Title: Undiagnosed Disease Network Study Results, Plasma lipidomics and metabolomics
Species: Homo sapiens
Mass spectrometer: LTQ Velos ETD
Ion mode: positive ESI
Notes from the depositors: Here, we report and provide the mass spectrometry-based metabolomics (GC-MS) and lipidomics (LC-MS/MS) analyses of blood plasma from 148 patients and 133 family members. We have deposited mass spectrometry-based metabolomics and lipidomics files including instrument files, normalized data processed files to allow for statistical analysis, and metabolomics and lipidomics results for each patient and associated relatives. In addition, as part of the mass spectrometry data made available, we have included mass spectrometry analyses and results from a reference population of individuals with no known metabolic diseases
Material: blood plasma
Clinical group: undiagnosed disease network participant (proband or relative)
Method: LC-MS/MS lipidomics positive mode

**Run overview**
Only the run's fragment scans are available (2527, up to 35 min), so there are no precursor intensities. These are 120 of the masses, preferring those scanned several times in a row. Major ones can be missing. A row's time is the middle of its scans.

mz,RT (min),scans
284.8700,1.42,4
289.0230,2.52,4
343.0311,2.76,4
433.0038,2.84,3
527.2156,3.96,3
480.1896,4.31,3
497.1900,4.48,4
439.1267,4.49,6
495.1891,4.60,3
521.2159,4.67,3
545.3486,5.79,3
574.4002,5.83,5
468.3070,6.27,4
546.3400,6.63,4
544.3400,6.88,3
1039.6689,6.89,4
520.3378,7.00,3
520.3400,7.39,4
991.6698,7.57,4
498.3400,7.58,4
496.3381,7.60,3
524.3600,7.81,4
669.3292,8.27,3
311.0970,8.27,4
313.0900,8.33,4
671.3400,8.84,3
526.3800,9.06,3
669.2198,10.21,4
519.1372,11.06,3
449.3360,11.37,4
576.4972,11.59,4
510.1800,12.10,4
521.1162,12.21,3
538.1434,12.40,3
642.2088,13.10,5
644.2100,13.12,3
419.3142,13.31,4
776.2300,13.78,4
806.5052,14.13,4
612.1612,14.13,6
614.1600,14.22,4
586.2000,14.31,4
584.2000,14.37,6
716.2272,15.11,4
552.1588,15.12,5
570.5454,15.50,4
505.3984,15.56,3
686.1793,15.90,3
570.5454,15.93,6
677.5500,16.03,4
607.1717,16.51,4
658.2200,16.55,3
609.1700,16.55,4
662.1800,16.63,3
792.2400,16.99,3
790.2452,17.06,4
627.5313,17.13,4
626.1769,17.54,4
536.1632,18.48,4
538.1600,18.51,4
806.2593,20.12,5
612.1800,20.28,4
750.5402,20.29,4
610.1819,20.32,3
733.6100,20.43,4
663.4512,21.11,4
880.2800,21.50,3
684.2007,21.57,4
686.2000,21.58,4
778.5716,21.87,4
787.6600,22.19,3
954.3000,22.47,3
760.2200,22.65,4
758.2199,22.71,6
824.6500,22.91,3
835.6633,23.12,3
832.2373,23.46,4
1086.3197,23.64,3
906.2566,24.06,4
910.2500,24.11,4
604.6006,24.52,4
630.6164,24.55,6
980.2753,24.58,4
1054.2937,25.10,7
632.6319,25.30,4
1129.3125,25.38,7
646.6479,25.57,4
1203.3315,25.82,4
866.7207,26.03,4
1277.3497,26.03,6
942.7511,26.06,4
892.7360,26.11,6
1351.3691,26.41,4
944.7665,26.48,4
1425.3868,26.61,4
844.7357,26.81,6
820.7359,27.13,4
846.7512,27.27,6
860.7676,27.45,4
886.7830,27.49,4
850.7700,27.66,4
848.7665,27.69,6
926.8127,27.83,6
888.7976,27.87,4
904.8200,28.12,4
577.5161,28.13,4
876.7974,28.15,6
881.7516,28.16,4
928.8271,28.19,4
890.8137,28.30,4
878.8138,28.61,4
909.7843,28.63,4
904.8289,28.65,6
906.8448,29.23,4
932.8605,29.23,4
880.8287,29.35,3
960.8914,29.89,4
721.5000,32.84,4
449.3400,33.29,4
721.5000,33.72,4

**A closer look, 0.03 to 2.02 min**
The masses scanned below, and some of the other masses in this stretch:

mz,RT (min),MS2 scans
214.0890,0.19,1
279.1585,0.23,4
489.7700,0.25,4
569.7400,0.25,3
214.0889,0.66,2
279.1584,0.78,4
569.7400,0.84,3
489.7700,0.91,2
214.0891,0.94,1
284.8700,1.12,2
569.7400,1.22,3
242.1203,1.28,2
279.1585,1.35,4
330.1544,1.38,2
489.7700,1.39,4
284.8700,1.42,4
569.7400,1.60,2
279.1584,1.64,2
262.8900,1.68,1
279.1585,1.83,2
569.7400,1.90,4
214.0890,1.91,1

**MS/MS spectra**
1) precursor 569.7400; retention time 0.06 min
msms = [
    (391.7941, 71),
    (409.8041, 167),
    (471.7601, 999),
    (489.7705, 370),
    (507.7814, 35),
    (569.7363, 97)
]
Reads as inorganic or metal-containing ion. Confidence 0.80.

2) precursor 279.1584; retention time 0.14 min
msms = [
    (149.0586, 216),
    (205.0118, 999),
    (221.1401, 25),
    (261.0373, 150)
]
Tentative composition C16H23O4+. A better scan would help confirm this. Much of the strong signal is not assigned to this ion.

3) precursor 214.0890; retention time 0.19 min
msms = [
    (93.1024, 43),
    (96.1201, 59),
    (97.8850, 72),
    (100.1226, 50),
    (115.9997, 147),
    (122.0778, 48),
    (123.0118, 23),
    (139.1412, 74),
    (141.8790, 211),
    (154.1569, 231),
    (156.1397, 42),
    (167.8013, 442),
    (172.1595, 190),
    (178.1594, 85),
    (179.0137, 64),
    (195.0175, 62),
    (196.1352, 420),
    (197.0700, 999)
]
Tentative composition C10H16NO2S+. A better scan would help confirm this. Much of the strong signal is not assigned to this ion.

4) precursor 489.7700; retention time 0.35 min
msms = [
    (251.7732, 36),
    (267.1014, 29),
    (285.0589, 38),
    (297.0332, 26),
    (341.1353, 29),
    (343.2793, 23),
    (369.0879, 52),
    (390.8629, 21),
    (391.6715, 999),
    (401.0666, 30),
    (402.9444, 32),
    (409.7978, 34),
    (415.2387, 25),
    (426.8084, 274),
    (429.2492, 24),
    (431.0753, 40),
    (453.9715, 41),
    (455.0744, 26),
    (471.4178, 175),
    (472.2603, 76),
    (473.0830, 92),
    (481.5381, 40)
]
Reads as inorganic or metal-containing ion. A better scan would help confirm this. Confidence 0.78.

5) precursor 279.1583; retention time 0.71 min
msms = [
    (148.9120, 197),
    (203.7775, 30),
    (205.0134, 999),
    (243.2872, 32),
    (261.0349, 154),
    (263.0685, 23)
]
Composition C16H23O4+; not identified further. A better scan would help confirm this. Much of the strong signal is not assigned to this ion.

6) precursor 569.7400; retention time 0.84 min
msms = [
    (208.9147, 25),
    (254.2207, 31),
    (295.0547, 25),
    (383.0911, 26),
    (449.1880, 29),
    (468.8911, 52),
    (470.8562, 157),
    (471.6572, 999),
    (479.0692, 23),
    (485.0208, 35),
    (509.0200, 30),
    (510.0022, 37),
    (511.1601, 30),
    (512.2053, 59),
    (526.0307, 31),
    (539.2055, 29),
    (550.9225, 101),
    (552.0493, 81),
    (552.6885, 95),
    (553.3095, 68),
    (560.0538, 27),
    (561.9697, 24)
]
Reads as inorganic or metal-containing ion. A better scan would help confirm this. Confidence 0.78.

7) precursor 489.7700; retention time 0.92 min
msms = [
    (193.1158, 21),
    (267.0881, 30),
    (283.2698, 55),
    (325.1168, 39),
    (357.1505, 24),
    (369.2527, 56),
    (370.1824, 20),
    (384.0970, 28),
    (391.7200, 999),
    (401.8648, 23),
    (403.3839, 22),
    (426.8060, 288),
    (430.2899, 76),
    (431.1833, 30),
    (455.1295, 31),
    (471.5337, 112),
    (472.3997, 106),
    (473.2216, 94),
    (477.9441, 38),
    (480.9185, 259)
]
Reads as inorganic or metal-containing ion. A better scan would help confirm this. Confidence 0.78.

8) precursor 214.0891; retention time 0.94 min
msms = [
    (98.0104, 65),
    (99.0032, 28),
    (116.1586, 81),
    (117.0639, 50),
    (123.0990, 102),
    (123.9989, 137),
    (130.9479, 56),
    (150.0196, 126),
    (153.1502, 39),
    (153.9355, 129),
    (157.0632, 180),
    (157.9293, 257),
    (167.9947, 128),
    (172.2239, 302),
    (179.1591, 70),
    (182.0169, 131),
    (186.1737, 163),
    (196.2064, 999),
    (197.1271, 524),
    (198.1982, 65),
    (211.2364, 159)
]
Tentative composition C10H16NO2S+. A better scan would help confirm this. Much of the strong signal is not assigned to this ion.

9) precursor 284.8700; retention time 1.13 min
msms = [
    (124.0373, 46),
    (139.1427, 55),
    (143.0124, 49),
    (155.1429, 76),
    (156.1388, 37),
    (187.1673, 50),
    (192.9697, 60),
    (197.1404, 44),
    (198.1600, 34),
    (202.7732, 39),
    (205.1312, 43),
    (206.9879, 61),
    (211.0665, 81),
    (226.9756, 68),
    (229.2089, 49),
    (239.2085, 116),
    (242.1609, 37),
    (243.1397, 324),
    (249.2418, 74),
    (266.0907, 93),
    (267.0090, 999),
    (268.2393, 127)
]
Reads as inorganic or metal-containing ion. A better scan would help confirm this. Confidence 0.78.

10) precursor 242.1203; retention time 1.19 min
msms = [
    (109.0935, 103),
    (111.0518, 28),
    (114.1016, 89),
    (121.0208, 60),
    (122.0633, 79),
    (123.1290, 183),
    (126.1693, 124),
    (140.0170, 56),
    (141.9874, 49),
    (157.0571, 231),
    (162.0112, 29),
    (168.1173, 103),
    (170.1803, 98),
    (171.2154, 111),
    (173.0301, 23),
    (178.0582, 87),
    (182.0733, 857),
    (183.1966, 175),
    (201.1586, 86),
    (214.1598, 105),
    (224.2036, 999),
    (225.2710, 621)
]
Tentative composition C12H20NO2S+. A better scan would help confirm this. Much of the strong signal is not assigned to this ion.

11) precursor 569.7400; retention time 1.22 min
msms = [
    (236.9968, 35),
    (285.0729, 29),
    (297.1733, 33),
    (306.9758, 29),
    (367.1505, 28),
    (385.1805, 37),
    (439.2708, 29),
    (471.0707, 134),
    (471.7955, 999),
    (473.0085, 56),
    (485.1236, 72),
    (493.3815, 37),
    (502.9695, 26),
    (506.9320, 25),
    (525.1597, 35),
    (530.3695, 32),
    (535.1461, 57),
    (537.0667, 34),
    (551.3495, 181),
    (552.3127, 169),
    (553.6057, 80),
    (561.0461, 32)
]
Reads as inorganic or metal-containing ion. A better scan would help confirm this. Confidence 0.78.

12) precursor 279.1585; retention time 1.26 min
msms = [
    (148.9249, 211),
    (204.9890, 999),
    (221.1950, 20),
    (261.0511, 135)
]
Tentative composition C16H23O4+. A better scan would help confirm this. Much of the strong signal is not assigned to this ion.

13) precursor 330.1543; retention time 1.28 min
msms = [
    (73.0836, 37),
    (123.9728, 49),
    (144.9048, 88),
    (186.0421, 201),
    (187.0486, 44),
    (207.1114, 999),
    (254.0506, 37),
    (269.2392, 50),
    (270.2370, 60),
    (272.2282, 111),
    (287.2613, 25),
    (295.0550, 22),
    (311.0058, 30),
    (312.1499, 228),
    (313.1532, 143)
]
Tentative composition C16H20N5O3+. Confidence 0.56.
Chance of each structure for C16H19N5O3 [M+H]+: O=C(NC1CCN2C(=O)C3CCCN3C(=O)C2C1)c1cnccn1 0.23; not listed 0.77
Assigned peaks: 186.0421 C10H6N2O2+•; 313.1532 C16H19N5O2+•

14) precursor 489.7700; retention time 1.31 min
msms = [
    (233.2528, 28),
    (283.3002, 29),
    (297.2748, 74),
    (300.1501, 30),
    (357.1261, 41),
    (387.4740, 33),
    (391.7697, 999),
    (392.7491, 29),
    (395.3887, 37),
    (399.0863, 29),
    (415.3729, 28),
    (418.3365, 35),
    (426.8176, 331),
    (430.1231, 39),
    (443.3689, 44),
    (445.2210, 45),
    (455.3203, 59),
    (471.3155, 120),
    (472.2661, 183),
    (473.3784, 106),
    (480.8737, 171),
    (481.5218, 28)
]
Reads as inorganic or metal-containing ion. A better scan would help confirm this. Confidence 0.78.

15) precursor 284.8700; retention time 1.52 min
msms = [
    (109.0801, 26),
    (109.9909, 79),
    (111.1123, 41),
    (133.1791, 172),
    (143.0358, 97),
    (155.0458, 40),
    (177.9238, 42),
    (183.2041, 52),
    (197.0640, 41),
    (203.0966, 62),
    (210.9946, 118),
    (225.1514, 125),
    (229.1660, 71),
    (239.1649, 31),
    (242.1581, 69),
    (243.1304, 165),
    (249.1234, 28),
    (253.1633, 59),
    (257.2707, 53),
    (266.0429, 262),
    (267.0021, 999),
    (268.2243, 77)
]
Reads as inorganic or metal-containing ion. A better scan would help confirm this. Confidence 0.78.

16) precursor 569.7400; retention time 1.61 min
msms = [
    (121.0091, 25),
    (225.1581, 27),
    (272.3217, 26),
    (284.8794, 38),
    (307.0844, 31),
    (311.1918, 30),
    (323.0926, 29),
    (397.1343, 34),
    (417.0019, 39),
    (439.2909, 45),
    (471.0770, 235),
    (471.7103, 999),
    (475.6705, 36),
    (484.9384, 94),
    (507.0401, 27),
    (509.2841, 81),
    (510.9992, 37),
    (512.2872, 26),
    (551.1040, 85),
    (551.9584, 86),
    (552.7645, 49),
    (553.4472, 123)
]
Reads as inorganic or metal-containing ion. A better scan would help confirm this. Confidence 0.78.

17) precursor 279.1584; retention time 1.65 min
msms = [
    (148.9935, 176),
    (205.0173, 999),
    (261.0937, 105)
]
Tentative composition C16H23O4+. A better scan would help confirm this. Much of the strong signal is not assigned to this ion.

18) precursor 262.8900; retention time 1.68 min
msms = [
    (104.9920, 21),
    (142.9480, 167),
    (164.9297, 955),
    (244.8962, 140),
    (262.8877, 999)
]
Reads as inorganic or metal-containing ion. Confidence 0.80.

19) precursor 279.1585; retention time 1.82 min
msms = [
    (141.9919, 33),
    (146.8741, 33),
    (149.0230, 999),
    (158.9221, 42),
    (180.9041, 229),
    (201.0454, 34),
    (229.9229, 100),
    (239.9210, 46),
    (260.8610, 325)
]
Likely formula C16H22O4 ([M+H]+, ion C16H23O4+). Confidence 0.87. Class: Benzene and substituted derivatives.
Assigned peaks: 149.0230 C8H5O3+

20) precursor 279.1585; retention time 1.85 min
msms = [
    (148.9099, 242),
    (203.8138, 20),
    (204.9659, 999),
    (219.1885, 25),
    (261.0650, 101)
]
Tentative composition C16H23O4+. A better scan would help confirm this. Much of the strong signal is not assigned to this ion.

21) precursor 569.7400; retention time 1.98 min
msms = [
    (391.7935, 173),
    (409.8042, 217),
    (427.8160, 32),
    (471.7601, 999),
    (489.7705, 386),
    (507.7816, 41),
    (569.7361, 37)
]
Reads as inorganic or metal-containing ion. Confidence 0.80.

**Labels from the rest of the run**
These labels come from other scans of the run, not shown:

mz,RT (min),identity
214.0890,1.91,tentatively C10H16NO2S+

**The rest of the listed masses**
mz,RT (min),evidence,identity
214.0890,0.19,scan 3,tentatively C10H16NO2S+ (the spectrum may be mixed)
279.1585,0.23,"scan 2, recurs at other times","tentatively C16H23O4+ (the spectrum may be mixed) (perhaps background, or a peak's tail)"
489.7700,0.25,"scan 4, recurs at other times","probably an inorganic or metal-containing ion (perhaps background, or a peak's tail)"
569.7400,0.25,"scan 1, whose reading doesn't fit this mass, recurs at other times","not assigned (perhaps background, or a peak's tail)"
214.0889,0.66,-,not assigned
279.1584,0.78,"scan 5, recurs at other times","probably C16H23O4+ (the spectrum may be mixed) (perhaps background, or a peak's tail)"
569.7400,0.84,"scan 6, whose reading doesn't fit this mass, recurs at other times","not assigned (perhaps background, or a peak's tail)"
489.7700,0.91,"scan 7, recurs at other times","probably an inorganic or metal-containing ion (perhaps background, or a peak's tail)"
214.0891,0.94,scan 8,tentatively C10H16NO2S+ (the spectrum may be mixed)
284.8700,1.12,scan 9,probably an inorganic or metal-containing ion
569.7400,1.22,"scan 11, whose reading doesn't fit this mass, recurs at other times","not assigned (perhaps background, or a peak's tail)"
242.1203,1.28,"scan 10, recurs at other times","tentatively C12H20NO2S+ (the spectrum may be mixed) (perhaps background, or a peak's tail)"
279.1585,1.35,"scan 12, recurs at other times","tentatively C16H23O4+ (the spectrum may be mixed) (perhaps background, or a peak's tail)"
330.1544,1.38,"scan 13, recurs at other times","tentatively C16H20N5O3+ (perhaps background, or a peak's tail)"
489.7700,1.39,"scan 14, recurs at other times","probably an inorganic or metal-containing ion (perhaps background, or a peak's tail)"
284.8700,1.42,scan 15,probably an inorganic or metal-containing ion
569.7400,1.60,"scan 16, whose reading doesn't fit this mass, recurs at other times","not assigned (perhaps background, or a peak's tail)"
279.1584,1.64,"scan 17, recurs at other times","tentatively C16H23O4+ (the spectrum may be mixed) (perhaps background, or a peak's tail)"
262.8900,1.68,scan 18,probably an inorganic or metal-containing ion
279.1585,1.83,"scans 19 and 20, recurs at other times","probably C16H22O4 [M+H]+ (perhaps background, or a peak's tail)"
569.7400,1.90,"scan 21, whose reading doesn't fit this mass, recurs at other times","not assigned (perhaps background, or a peak's tail)"